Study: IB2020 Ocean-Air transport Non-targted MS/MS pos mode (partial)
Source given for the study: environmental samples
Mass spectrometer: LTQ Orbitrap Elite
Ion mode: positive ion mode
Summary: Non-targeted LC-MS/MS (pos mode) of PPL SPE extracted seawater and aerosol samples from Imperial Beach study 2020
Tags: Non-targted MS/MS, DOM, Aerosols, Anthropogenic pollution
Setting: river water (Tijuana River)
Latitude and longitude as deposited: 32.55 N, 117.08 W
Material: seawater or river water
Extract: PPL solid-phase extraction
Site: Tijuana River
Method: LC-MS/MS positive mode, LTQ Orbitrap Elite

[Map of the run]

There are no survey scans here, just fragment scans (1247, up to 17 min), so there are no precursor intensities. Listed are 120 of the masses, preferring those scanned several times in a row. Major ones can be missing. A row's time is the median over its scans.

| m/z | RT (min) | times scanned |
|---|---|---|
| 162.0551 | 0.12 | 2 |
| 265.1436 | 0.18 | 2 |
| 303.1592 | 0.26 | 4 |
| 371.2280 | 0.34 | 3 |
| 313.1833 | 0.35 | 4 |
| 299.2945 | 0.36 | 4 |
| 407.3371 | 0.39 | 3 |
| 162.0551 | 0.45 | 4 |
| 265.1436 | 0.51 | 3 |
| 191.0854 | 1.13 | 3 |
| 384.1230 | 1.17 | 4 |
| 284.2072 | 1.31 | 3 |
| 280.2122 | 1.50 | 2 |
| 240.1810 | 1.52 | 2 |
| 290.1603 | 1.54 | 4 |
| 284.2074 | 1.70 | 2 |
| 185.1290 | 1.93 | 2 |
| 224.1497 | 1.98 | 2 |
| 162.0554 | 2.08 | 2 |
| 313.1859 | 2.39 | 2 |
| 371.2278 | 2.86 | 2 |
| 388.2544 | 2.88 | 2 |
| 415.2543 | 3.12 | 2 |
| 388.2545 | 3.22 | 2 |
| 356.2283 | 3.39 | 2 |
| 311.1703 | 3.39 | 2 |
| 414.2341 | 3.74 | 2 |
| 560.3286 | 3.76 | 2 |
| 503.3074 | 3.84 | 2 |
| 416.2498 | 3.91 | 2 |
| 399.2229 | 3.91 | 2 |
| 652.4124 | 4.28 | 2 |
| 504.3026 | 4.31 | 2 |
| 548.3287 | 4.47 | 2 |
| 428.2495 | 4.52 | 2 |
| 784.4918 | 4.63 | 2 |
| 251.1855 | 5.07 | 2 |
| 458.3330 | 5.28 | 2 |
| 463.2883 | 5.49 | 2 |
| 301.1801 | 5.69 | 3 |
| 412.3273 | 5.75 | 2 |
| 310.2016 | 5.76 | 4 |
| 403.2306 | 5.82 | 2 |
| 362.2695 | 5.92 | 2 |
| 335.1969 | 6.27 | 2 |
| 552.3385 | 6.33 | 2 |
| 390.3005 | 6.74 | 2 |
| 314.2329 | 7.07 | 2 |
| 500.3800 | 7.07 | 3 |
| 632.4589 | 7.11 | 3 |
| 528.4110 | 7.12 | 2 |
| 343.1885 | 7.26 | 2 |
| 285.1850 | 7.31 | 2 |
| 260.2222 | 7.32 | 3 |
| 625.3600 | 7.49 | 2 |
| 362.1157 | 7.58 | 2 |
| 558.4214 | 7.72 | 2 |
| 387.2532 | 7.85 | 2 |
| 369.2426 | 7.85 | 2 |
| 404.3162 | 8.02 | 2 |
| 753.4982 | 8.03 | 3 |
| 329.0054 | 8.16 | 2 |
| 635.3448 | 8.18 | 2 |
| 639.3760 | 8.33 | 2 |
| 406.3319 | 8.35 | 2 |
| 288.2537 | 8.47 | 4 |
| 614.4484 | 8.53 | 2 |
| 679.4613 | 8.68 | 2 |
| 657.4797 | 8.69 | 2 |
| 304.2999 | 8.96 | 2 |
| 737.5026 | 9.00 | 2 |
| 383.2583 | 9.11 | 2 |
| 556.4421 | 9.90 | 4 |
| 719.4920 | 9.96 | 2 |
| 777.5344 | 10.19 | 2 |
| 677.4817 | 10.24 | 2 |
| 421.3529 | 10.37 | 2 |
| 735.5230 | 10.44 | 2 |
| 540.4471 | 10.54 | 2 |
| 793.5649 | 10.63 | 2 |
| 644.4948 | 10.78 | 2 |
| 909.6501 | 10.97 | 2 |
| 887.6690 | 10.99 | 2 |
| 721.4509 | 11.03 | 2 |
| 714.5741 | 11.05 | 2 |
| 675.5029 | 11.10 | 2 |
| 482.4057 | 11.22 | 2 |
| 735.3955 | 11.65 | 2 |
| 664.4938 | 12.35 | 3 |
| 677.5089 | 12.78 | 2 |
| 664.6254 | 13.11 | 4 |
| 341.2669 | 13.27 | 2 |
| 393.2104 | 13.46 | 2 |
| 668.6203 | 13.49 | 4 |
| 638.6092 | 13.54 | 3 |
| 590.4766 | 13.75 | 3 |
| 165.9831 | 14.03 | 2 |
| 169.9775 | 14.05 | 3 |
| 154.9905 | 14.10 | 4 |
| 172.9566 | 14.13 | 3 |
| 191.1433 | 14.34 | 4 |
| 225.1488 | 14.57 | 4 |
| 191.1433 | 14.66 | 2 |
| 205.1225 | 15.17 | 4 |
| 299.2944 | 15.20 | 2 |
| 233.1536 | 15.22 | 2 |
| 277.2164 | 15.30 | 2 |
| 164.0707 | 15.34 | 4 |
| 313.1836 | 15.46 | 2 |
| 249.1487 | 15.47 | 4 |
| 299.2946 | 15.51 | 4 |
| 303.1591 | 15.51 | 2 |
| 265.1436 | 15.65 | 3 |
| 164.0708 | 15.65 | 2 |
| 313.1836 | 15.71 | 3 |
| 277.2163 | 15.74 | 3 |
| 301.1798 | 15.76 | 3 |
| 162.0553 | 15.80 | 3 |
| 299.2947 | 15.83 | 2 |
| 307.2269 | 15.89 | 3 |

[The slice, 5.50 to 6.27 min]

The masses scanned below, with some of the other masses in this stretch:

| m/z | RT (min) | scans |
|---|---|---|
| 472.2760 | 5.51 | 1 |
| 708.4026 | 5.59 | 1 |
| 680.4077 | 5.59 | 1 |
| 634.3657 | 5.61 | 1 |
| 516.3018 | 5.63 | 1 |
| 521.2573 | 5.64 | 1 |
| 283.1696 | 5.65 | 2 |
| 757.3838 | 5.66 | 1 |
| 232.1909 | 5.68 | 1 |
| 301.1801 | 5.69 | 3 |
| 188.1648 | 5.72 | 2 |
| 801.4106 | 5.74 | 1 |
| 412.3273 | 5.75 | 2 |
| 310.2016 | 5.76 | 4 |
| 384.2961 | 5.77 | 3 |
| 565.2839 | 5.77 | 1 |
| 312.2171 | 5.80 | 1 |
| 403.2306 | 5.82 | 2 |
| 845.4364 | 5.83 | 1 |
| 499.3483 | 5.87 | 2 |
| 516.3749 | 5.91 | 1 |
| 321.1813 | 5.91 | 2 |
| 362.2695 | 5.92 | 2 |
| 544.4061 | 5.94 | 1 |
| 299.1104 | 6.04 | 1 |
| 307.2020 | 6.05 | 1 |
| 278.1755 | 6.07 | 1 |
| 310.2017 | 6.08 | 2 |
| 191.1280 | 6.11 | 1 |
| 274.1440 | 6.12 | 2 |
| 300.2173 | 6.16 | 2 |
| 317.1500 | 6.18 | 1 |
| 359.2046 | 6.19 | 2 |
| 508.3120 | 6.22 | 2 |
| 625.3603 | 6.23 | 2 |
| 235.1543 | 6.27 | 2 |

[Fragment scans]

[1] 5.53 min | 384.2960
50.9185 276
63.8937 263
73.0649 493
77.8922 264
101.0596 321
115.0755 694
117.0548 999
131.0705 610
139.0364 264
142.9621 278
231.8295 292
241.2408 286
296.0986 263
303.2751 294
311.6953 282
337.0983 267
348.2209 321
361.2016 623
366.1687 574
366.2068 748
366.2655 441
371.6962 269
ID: Ion formula C18H42NO7+; adduct and structure open. A better scan would help confirm this.

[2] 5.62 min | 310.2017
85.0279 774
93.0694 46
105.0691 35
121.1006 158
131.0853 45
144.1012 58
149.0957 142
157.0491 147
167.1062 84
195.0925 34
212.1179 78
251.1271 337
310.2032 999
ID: Lipid: CAR 10:3 (C17H27NO4, [M+H]+).
Peaks: 85.0279: C4H5O2+; 93.0694: C7H9+; 105.0691: C8H9+; 121.1006: C9H13+; 131.0853: C10H11+; 144.1012: C7H14NO2+; 149.0957: C10H13O+; 157.0491: C7H9O4+; 167.1062: C10H15O2+; 212.1179: C15H16O+•; 251.1271: C14H19O4+ loss of C3H9N; 310.2032: C17H28NO4+ precursor

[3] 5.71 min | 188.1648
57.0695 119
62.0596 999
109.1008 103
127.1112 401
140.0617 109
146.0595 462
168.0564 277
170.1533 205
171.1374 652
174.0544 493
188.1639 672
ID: Tentatively NAE 8:0, CCCCCCCC(=O)NCCO (C10H21NO2, [M+H]+). (p = 0.53). Class: Organonitrogen compounds.
Structure candidates for C10H21NO2 [M+H]+, most likely first: NAE 8:0, CCCCCCCC(=O)NCCO 0.53; 2-aminoethyl octanoate, CCCCCCCC(=O)OCCN (in silico) 0.03; not listed 0.44
Peaks: 57.0695: C4H9+; 62.0596: C2H8NO+; 109.1008: C8H13+; 127.1112: C8H15O+ loss of C2H7NO; 170.1533: C10H20NO+ loss of H2O; 171.1374: C10H19O2+ loss of NH3; 188.1639: C10H22NO2+ precursor

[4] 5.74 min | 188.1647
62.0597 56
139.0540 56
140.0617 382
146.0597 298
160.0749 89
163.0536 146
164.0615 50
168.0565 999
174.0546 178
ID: Ion formula C10H22NO2+; adduct and structure open. A better scan would help confirm this.

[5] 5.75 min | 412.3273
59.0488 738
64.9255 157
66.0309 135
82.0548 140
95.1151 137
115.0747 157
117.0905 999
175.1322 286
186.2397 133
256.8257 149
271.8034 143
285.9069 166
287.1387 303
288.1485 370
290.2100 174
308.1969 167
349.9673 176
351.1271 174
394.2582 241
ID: Ion formula C20H46NO7+; adduct and structure open. A better scan would help confirm this.

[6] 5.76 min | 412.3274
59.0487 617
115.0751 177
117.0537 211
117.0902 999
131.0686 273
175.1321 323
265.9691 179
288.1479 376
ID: Likely formula C20H42O7 ([M+NH4]+, ion C20H46NO7+). (p = 0.93). Class: Organooxygen compounds.
Structure candidates for C20H42O7 [M+NH4]+, most likely first: CCOC(C)COC(C)COC(C)COC(C)COC(C)COC(C)CO 0.24; CCOCC(C)OCC(C)OCC(C)OCC(C)OCC(C)OCC(C)O 0.20; not listed 0.56
Peaks: 59.0487: C3H7O+; 115.0751: C6H11O2+; 117.0537: C5H9O3+; 117.0902: C6H13O2+; 175.1321: C9H19O3+

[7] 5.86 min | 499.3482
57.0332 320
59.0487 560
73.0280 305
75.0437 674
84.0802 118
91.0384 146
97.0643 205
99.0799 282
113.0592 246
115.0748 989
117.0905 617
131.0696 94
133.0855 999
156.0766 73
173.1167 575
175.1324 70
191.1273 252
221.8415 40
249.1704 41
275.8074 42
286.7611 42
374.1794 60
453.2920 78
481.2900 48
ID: Ranked ion formulas (unconfirmed): C23H46F3N4O4+ 0.56. Top candidate: [M+H]+ of C23H45F3N4O4. Under C23H46F3N4O4+: assigned product ions: 453.2920 C22H40F3N2O4+, 191.1273 C9H19O4+, 175.1324 C9H19O3+, 173.1167 C9H17O3+, 131.0696 C6H11O3+, 117.0905 C6H13O2+, 115.0748 C6H11O2+, 113.0592 C6H9O2+, 99.0799 C6H11O+, 97.0643 C6H9O+, 91.0384 C3H7O3+, 84.0802 C5H10N+, 75.0437 C3H7O2+, 73.0280 C3H5O2+, 59.0487 C3H7O+, 57.0332 C3H5O+.

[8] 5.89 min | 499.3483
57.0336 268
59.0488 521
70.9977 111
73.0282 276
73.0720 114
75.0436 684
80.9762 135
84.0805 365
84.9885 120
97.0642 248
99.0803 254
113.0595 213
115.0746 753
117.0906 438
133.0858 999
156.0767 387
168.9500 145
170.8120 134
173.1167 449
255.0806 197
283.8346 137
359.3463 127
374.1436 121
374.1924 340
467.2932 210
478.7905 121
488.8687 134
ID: Low-mass fragments fit 173.1167 C9H17O3+, 133.0858 C6H13O3+, 117.0906 C6H13O2+, 115.0746 C6H11O2+, 113.0595 C6H9O2+, 99.0803 C6H11O+, 97.0642 C6H9O+, 84.0805 C5H10N+, 75.0436 C3H7O2+, 73.0282 C3H5O2+, 59.0488 C3H7O+, 57.0336 C3H5O+. Often a marker: 133.0858 (polyethylene glycol unit), 84.0805 (lysine or pipecolate immonium); isomers are possible.

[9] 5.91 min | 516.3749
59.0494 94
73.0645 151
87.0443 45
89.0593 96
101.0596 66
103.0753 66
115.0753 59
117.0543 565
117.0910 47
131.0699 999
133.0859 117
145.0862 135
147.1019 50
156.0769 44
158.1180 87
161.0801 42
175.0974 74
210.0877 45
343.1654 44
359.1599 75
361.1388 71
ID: Likely formula C24H50O10 ([M+NH4]+, ion C24H54NO10+). (p = 0.83). Class: Organooxygen compounds.
Peaks: 59.0494: C3H7O+; 73.0645: C4H9O+; 87.0443: C4H7O2+; 89.0593: C4H9O2+; 101.0596: C5H9O2+; 103.0753: C5H11O2+; 115.0753: C6H11O2+; 117.0543: C5H9O3+; 117.0910: C6H13O2+; 131.0699: C6H11O3+; 133.0859: C6H13O3+; 145.0862: C7H13O3+; 147.1019: C7H15O3+; 161.0801: C7H13O4+

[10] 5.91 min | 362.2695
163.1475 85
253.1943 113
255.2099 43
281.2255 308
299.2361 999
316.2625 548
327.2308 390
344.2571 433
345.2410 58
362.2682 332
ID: Ion formula C22H36NO3+; adduct and structure open. (p = 0.99).
Peaks: 163.1475: C12H19+; 253.1943: C19H25+; 255.2099: C19H27+; 281.2255: C21H29+; 299.2361: C21H31O+ loss of CH5NO2; 316.2625: C21H34NO+ loss of CH2O2; 327.2308: C22H31O2+ loss of H2O + NH3; 344.2571: C22H34NO2+ loss of H2O; 345.2410: C22H33O3+ loss of NH3; 362.2682: C22H36NO3+ precursor

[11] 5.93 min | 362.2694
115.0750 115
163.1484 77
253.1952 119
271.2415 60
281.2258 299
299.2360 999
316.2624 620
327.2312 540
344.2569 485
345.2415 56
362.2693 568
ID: Ion formula C22H36NO3+; adduct and structure open. (p = 0.99).
Peaks: 115.0750: C6H11O2+; 163.1484: C12H19+; 271.2415: C20H31+ loss of C2H5NO3; 281.2258: C21H29+; 299.2360: C21H31O+ loss of CH5NO2; 316.2624: C21H34NO+ loss of CH2O2; 327.2312: C22H31O2+ loss of H2O + NH3; 344.2569: C22H34NO2+ loss of H2O; 345.2415: C22H33O3+ loss of NH3; 362.2693: C22H36NO3+ precursor

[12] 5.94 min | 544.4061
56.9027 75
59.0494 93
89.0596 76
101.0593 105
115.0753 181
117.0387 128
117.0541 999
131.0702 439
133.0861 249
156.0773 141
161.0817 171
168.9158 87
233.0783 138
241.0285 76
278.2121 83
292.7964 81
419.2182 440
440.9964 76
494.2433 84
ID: Likely formula C26H54O10 ([M+NH4]+, ion C26H58NO10+). A better scan would help confirm this. (p = 0.80).
Peaks: 59.0494: C3H7O+; 89.0596: C4H9O2+; 101.0593: C5H9O2+; 115.0753: C6H11O2+; 117.0541: C5H9O3+; 131.0702: C6H11O3+; 133.0861: C6H13O3+

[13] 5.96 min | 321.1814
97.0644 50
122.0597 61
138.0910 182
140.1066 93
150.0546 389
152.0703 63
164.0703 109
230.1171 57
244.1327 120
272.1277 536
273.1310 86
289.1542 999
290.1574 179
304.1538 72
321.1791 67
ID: Likely formula C17H24N2O4 ([M+H]+, ion C17H25N2O4+). (p = 0.86).
Peaks: 97.0644: C6H9O+; 122.0597: C7H8NO+; 138.0910: C8H12NO+; 140.1066: C8H14NO+; 150.0546: C8H8NO2+; 152.0703: C8H10NO2+; 164.0703: C9H10NO2+; 230.1171: C14H16NO2+ loss of C3H9NO2; 244.1327: C15H18NO2+ loss of C2H7NO2; 272.1277: C16H18NO3+; 289.1542: C16H21N2O3+ loss of CH4O; 304.1538: C17H22NO4+ loss of NH3; 321.1791: C17H25N2O4+ precursor

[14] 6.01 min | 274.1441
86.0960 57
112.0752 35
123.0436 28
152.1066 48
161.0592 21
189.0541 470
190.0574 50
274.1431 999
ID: Tentatively O=C(C=CC=Cc1ccc(O)c(O)c1)N1CCCCC1 (C16H19NO3, [M+H]+). (p = 0.66). Class: Piperidines.
Structure candidates for C16H19NO3 [M+H]+, most likely first: O=C(C=CC=Cc1ccc(O)c(O)c1)N1CCCCC1 0.66; not listed 0.34
Peaks: 86.0960: C5H12N+; 112.0752: C6H10NO+; 123.0436: C7H7O2+; 152.1066: C9H14NO+; 161.0592: C10H9O2+; 189.0541: C11H9O3+ loss of C5H11N; 274.1431: C16H20NO3+ precursor

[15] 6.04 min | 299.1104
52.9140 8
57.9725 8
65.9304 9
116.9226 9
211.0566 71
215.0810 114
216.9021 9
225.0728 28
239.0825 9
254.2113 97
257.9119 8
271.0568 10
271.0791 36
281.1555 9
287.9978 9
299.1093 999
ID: Tentative composition C12H20NaO7+. A better scan would help confirm this.

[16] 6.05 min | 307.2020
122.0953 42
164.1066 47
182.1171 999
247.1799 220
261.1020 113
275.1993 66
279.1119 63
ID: Ranked ion formulas (unconfirmed): C17H27N2O3+ 0.60. Top candidate: [M+H]+ of C17H26N2O3. Under C17H27N2O3+: fragments: 247.1799 C15H23N2O+, 182.1171 C10H16NO2+, 164.1066 C10H14NO+, 122.0953 C8H12N+. Precursor loses C2H4O2 to 247.1799.

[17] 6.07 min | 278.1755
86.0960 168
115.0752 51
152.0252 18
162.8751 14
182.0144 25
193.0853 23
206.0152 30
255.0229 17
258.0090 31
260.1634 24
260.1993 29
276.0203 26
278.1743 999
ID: Tentative composition C16H24NO3+. (p = 0.73).
Peaks: 86.0960: C5H12N+; 115.0752: C6H11O2+; 193.0853: C11H13O3+ loss of C5H11N; 260.1634: C16H22NO2+ loss of H2O; 278.1743: C16H24NO3+ precursor

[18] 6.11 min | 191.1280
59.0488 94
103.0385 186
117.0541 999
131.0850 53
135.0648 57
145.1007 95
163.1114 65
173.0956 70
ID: Likely formula C9H18O4 ([M+H]+, ion C9H19O4+). (p = 0.94).
Peaks: 59.0488: C3H7O+; 103.0385: C4H7O3+ loss of C5H12O; 117.0541: C5H9O3+ loss of C4H10O; 135.0648: C5H11O4+ loss of C4H8

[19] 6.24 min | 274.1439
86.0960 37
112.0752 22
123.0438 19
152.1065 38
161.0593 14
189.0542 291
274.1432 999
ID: Tentatively O=C(C=CC=Cc1ccc(O)c(O)c1)N1CCCCC1 (C16H19NO3, [M+H]+). (p = 0.65).
Structure candidates for C16H19NO3 [M+H]+, most likely first: O=C(C=CC=Cc1ccc(O)c(O)c1)N1CCCCC1 0.65; not listed 0.35
Peaks: 86.0960: C5H12N+; 112.0752: C6H10NO+; 123.0438: C7H7O2+; 152.1065: C9H14NO+; 161.0593: C10H9O2+; 189.0542: C11H9O3+ loss of C5H11N; 274.1432: C16H20NO3+ precursor

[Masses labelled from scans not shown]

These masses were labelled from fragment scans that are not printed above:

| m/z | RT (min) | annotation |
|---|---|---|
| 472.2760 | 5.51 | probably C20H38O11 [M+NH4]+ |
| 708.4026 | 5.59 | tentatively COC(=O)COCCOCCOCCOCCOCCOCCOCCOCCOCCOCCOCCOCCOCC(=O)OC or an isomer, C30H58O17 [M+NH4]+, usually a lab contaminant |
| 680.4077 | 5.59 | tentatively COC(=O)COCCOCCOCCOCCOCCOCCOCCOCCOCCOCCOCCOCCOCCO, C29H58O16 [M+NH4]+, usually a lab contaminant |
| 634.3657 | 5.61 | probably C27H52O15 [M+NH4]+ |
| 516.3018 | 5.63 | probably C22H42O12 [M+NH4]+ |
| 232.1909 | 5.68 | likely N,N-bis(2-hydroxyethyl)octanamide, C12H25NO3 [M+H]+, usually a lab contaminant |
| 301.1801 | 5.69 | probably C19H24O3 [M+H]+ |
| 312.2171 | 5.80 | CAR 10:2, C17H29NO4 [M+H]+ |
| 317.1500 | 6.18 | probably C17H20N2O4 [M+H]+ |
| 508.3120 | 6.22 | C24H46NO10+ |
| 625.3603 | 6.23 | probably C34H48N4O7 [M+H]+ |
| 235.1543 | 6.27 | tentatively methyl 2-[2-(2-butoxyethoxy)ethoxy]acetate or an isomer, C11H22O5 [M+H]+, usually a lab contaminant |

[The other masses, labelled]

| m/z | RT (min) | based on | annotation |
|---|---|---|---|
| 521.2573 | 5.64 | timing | probably [M+Na]+ of the molecule that gives 516.3018 (C22H42O12) |
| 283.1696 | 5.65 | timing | probably [M+H-H2O]+ of the molecule that gives 301.1801 (C19H24O3) |
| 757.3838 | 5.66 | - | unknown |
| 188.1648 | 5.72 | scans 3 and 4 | tentatively NAE 8:0, C10H21NO2 [M+H]+ |
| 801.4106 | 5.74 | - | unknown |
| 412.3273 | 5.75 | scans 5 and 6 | probably C20H42O7 [M+NH4]+ |
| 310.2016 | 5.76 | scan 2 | CAR 10:3, C17H27NO4 [M+H]+ |
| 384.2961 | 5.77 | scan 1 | probably C18H42NO7+ |
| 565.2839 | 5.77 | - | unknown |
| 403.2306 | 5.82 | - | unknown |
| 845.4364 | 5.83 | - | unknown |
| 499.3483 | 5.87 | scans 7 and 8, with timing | probably [M+H]+ of the molecule that gives 516.3749 (C24H50O10) |
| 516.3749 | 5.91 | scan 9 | probably C24H50O10 [M+NH4]+ |
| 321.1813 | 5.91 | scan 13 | probably C17H24N2O4 [M+H]+ |
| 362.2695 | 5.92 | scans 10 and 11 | C22H36NO3+ |
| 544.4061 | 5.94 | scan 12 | probably C26H54O10 [M+NH4]+ |
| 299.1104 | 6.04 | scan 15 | tentatively C12H20NaO7+ |
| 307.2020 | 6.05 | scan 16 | unknown |
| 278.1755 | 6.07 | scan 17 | tentatively C16H24NO3+ |
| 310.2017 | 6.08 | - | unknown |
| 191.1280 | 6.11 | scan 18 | probably C9H18O4 [M+H]+ |
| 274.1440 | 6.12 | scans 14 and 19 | tentatively O=C(C=CC=Cc1ccc(O)c(O)c1)N1CCCCC1, C16H19NO3 [M+H]+ |
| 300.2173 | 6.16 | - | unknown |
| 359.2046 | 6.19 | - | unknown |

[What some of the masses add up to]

- At 5.63 min, 2 masses probably come from one molecule, C22H42O12: 516.3018 [M+NH4]+ and 521.2573 [M+Na]+.
- At 5.69 min, 2 masses probably come from one molecule, C19H24O3: 301.1801 [M+H]+ and 283.1696 [M+H-H2O]+.
- At 5.91 min, 2 masses probably come from one molecule, C24H50O10: 516.3749 [M+NH4]+ and 499.3483 [M+H]+.